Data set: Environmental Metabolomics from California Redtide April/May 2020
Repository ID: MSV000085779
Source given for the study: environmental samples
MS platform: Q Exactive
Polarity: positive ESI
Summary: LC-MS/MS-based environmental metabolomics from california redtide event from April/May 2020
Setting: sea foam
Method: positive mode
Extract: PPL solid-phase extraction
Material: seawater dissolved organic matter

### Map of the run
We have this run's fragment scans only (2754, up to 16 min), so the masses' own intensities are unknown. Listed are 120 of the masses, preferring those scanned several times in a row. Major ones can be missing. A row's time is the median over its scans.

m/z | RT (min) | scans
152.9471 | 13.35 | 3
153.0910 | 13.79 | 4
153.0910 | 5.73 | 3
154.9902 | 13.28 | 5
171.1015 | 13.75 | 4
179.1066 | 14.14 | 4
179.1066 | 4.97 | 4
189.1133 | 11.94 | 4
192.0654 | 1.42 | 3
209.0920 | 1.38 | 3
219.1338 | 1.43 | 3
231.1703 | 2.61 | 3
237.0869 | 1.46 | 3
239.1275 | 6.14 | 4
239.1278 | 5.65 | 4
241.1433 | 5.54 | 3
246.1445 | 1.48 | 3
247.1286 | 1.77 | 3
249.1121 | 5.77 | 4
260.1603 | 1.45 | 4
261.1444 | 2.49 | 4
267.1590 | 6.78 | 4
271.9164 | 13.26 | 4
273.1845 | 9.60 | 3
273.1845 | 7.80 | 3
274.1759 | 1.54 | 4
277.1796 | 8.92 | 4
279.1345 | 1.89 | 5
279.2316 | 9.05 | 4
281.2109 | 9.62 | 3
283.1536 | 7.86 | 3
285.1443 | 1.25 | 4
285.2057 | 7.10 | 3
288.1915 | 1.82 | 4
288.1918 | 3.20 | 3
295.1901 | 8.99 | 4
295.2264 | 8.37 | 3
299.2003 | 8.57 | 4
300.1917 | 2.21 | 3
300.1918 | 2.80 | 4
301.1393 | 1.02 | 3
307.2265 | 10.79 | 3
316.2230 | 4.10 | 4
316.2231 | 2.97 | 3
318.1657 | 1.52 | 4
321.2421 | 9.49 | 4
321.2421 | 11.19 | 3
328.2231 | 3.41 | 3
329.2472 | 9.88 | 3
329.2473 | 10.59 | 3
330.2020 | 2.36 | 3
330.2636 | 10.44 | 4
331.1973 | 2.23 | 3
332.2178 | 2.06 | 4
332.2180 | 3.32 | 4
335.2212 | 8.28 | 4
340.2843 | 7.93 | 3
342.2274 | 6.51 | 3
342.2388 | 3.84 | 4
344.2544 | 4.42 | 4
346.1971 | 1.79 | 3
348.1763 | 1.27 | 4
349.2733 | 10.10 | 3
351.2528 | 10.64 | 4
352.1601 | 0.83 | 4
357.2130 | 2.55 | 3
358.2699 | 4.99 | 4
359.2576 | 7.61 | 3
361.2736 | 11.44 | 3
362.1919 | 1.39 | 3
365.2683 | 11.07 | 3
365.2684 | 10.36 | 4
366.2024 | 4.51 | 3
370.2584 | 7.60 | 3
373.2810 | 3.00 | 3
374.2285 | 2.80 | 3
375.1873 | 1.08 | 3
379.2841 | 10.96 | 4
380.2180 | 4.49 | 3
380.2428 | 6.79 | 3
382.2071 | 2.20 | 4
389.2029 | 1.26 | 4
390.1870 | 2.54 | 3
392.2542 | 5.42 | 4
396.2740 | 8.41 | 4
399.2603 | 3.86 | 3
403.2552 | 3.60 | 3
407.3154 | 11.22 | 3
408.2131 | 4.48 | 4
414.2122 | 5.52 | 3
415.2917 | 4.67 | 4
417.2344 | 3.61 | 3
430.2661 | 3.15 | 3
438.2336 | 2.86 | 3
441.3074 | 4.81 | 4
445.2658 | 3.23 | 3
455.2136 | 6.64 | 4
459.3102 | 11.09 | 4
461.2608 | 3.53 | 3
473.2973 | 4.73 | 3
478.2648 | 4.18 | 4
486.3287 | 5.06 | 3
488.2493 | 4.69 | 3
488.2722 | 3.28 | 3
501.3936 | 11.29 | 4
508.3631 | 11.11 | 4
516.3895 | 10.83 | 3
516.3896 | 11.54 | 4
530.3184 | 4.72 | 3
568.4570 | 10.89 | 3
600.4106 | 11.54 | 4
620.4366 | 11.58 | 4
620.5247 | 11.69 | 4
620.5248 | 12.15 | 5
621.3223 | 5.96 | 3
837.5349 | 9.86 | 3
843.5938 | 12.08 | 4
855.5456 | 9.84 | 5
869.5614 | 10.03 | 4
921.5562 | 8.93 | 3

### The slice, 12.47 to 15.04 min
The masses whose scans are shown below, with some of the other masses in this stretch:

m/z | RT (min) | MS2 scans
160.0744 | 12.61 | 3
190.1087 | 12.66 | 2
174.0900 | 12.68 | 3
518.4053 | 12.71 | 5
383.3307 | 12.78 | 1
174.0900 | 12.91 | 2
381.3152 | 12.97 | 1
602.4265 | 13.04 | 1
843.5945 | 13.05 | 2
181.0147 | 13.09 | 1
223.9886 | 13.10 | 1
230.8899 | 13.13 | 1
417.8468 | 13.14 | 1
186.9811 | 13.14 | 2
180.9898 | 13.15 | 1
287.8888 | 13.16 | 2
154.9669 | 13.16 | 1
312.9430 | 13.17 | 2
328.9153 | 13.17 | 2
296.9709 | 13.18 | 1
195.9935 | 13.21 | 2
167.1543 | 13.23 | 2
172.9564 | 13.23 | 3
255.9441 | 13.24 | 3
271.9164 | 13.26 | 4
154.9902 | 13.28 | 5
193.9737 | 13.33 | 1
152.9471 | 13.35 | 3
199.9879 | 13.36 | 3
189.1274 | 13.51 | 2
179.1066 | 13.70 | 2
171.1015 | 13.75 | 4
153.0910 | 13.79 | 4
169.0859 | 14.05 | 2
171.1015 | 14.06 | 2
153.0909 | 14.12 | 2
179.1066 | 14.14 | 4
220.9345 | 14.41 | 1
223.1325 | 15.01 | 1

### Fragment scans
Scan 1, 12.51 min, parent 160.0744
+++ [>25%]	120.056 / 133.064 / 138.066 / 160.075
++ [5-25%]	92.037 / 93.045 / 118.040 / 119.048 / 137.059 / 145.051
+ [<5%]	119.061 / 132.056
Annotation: Mass differences fit HCN to 133.064. Small ions: 145.051 C7H5N4+, 120.056 C6H6N3+, 118.040 C6H4N3+, 93.045 C5H5N2+.

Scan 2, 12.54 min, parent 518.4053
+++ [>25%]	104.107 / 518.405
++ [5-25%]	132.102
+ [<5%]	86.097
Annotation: Tentatively LDGCC 18:0, CCCCCCCCCCCCCCCCCC(=O)OCC(O)COC(OCC[N+](C)(C)C)C(=O)[O-] or a related isomer (C28H55NO7, [M+H]+). (p = 0.61).
Peak assignments:
104.107 C5H14NO+
132.102 C6H14NO2+
518.405 C28H56NO7+ precursor

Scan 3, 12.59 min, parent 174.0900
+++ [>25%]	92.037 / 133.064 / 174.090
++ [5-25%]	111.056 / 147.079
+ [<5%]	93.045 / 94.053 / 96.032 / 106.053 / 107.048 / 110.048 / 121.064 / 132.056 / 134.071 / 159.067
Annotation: Mass differences fit HCN to 147.079. Small ions: 134.071 C7H8N3+, 132.056 C7H6N3+.

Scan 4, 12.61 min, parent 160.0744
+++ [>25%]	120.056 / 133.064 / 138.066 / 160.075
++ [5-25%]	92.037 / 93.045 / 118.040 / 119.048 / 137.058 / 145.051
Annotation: Mass differences fit HCN to 133.064. Small ions: 145.051 C7H5N4+, 120.056 C6H6N3+, 118.040 C6H4N3+, 93.045 C5H5N2+.

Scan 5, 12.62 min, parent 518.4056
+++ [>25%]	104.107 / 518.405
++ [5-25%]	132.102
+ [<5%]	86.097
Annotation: Tentatively LDGCC 18:0, CCCCCCCCCCCCCCCCCC(=O)OCC(O)COC(OCC[N+](C)(C)C)C(=O)[O-] or a related isomer (C28H55NO7, [M+H]+). (p = 0.61).
Peak assignments:
86.097 C5H12N+
104.107 C5H14NO+
132.102 C6H14NO2+
518.405 C28H56NO7+ precursor

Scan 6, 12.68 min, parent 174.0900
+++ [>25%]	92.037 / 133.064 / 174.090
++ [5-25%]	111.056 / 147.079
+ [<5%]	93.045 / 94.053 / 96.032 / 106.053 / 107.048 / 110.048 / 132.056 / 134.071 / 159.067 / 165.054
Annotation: Mass differences fit HCN to 147.079. Small ions: 134.071 C7H8N3+, 132.056 C7H6N3+.

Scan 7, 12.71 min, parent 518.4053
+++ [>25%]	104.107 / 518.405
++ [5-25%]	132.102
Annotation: Tentatively LDGCC 18:0, CCCCCCCCCCCCCCCCCC(=O)OCC(O)COC(OCC[N+](C)(C)C)C(=O)[O-] or a related isomer (C28H55NO7, [M+H]+). (p = 0.61).
Peak assignments:
104.107 C5H14NO+
132.102 C6H14NO2+
518.405 C28H56NO7+ precursor

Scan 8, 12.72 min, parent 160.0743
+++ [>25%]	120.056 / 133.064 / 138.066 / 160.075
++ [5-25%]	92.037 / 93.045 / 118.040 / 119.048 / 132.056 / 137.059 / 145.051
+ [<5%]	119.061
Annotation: Mass differences fit HCN to 133.064. Small ions: 145.051 C7H5N4+, 132.056 C7H6N3+, 120.056 C6H6N3+, 118.040 C6H4N3+, 93.045 C5H5N2+.

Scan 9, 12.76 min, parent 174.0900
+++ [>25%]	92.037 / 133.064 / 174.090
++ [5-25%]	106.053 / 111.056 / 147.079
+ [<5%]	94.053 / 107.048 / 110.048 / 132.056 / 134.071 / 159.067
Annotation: Mass differences fit HCN to 147.079. Small ions: 134.071 C7H8N3+, 132.056 C7H6N3+.

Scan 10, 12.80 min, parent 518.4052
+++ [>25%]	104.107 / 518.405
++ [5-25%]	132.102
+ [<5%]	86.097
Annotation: Tentatively LDGCC 18:0, CCCCCCCCCCCCCCCCCC(=O)OCC(O)COC(OCC[N+](C)(C)C)C(=O)[O-] or a related isomer (C28H55NO7, [M+H]+). (p = 0.61).
Peak assignments:
104.107 C5H14NO+
132.102 C6H14NO2+
518.405 C28H56NO7+ precursor

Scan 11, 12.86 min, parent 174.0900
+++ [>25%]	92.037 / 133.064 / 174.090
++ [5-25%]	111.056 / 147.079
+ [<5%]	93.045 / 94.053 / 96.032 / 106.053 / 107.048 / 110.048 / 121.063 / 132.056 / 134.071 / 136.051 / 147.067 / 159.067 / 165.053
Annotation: Mass differences fit HCN to 147.079. Small ions: 159.067 C8H7N4+, 134.071 C7H8N3+, 132.056 C7H6N3+.

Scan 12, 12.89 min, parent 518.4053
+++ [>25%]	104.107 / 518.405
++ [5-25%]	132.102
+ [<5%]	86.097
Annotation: Tentatively LDGCC 18:0, CCCCCCCCCCCCCCCCCC(=O)OCC(O)COC(OCC[N+](C)(C)C)C(=O)[O-] or a related isomer (C28H55NO7, [M+H]+). (p = 0.61).
Peak assignments:
104.107 C5H14NO+
132.102 C6H14NO2+
518.405 C28H56NO7+ precursor

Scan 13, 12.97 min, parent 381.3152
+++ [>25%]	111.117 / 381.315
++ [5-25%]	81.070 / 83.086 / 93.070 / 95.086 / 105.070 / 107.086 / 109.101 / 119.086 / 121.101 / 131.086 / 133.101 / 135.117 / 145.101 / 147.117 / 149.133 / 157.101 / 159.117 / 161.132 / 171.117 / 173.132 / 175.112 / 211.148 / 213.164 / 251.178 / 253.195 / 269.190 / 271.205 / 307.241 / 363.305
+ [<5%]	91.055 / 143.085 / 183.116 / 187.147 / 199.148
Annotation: The ion is C27H41O+. (p = 1.00). Likely class: Steroids and steroid derivatives.
Peak assignments:
81.070 C6H9+
83.086 C6H11+
91.055 C7H7+
93.070 C7H9+
95.086 C7H11+
105.070 C8H9+
107.086 C8H11+
109.101 C8H13+
111.117 C8H15+
119.086 C9H11+
135.117 C10H15+
143.085 C11H11+
147.117 C11H15+
149.133 C11H17+
157.101 C12H13+
159.117 C12H15+
161.132 C12H17+
171.117 C13H15+
173.132 C13H17+
175.112 C12H15O+
183.116 C14H15+
199.148 C15H19+
211.148 C16H19+
213.164 C16H21+
253.195 C19H25+
269.190 C19H25O+
271.205 C19H27O+
363.305 C27H39+ (loss of H2O)
381.315 C27H41O+ precursor

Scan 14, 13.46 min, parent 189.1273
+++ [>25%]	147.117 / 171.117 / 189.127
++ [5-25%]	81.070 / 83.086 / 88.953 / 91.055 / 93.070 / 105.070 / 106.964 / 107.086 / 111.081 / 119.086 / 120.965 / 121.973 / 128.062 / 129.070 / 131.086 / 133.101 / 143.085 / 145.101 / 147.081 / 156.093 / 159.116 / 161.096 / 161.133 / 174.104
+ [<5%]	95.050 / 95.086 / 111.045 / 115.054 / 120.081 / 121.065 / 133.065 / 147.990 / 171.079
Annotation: Mass differences fit H2O to 171.117, C2H2O to 147.117, C3H6 to 147.081, C2H6O to 143.085. Small ions: 171.117 C13H15+, 161.133 C12H17+, 147.117 C11H15+, 143.085 C11H11+, 133.065 C9H9O+, 129.070 C10H9+, 121.065 C8H9O+, 120.081 C8H10N+, 119.086 C9H11+, 115.054 C9H7+, 111.081 C7H11O+, 107.086 C8H11+, 105.070 C8H9+, 95.086 C7H11+, 95.050 C6H7O+, 93.070 C7H9+, 91.055 C7H7+, 83.086 C6H11+, 81.070 C6H9+. Often a marker: 91.055 (benzyl or tropylium); isomers are possible.

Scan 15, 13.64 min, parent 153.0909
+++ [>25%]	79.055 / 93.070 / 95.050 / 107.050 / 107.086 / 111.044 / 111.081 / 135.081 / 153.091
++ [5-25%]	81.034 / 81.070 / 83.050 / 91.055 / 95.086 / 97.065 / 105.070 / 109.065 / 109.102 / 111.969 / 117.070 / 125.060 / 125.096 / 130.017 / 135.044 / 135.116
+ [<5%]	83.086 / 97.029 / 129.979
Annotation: The ion is C9H13O2+. (p = 1.00).
Peak assignments:
79.055 C6H7+ (loss of C3H6O2)
81.034 C5H5O+ (loss of C4H8O)
81.070 C6H9+ (loss of C3H4O2)
83.050 C5H7O+ (loss of C4H6O)
91.055 C7H7+ (loss of C2H6O2)
93.070 C7H9+ (loss of C2H4O2)
95.050 C6H7O+ (loss of C3H6O)
95.086 C7H11+ (loss of C2H2O2)
97.065 C6H9O+ (loss of C3H4O)
105.070 C8H9+ (loss of CH4O2)
107.050 C7H7O+ (loss of C2H6O)
107.086 C8H11+ (loss of CH2O2)
109.065 C7H9O+ (loss of C2H4O)
109.102 C8H13+ (loss of CO2)
111.044 C6H7O2+ (loss of C3H6)
111.081 C7H11O+ (loss of C2H2O)
117.070 C9H9+ (loss of 2 H2O)
125.060 C7H9O2+ (loss of C2H4)
125.096 C8H13O+ (loss of CO)
135.081 C9H11O+ (loss of H2O)
153.091 C9H13O2+ precursor

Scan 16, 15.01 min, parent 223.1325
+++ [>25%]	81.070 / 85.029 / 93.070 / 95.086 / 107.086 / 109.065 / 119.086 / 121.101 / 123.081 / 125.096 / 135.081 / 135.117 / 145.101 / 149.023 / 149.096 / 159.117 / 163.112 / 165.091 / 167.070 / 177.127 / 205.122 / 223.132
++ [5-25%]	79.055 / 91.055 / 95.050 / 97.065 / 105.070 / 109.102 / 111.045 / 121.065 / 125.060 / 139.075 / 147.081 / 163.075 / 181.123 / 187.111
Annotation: Level 3: related to the [M+H]+ ion of Eremofortin B, CC(C)=C1CC2(C)C(=CC1=O)C1OC1C(O)C2C, with -C2H2 (-26.0157 Da). Formula C13H18O3, [M+H]+. Treat the relationship as a lead only.
Peak assignments:
79.055 C6H7+
81.070 C6H9+
93.070 C7H9+
95.050 C6H7O+
95.086 C7H11+
97.065 C6H9O+
105.070 C8H9+
107.086 C8H11+
109.065 C7H9O+
109.102 C8H13+
111.045 C6H7O2+
119.086 C9H11+
121.065 C8H9O+
125.060 C7H9O2+ (loss of C6H10O)
125.096 C8H13O+ (loss of C5H6O2)
135.081 C9H11O+ (loss of C4H8O2)
135.117 C10H15+ (loss of C3H4O3)
147.081 C10H11O+ (loss of C3H8O2)
149.096 C10H13O+ (loss of C3H6O2)
159.117 C12H15+ (loss of CH2O2 + H2O)
163.075 C10H11O2+ (loss of C3H8O)
163.112 C11H15O+ (loss of C2H4O2)
165.091 C10H13O2+ (loss of C3H6O)
167.070 C9H11O3+ (loss of C4H8)
177.127 C12H17O+ (loss of CH2O2)
187.111 C13H15O+ (loss of 2 H2O)
205.122 C13H17O2+ (loss of H2O)
223.132 C13H19O3+ precursor

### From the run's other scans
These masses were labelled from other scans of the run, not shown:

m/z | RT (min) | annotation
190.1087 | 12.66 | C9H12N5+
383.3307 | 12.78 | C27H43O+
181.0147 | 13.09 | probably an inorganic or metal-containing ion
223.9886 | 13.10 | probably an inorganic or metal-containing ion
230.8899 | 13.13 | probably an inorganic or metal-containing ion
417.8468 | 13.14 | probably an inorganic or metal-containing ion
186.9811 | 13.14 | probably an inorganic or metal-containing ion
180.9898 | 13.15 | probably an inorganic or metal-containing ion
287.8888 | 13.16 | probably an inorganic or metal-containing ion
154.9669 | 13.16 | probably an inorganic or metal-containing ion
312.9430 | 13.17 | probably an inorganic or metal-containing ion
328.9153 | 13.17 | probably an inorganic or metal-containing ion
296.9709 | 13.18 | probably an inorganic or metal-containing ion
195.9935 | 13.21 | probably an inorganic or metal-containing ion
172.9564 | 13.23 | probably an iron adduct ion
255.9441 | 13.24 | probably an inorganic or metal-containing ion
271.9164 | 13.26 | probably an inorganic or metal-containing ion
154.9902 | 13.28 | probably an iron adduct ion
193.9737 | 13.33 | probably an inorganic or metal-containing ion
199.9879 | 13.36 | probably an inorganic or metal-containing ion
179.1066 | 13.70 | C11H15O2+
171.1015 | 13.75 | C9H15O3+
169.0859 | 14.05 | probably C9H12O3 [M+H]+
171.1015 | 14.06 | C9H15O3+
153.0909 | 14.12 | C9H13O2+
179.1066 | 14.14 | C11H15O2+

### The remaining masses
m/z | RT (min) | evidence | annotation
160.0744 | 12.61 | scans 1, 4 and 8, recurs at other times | unknown (perhaps background, or a peak's tail)
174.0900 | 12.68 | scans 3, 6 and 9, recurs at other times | unknown (perhaps background, or a peak's tail)
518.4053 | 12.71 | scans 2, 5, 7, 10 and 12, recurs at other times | tentatively LDGCC 18:0 or an isomer, C28H55NO7 [M+H]+ (perhaps background, or a peak's tail)
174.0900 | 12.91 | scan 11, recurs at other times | unknown (perhaps background, or a peak's tail)
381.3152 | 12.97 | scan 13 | C27H41O+
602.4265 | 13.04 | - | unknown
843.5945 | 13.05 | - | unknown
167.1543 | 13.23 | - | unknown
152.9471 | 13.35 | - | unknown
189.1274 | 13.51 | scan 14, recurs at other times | unknown (perhaps background, or a peak's tail)
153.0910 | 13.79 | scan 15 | C9H13O2+
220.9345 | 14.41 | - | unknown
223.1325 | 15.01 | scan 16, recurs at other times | probably C13H18O3 [M+H]+ (perhaps background, or a peak's tail)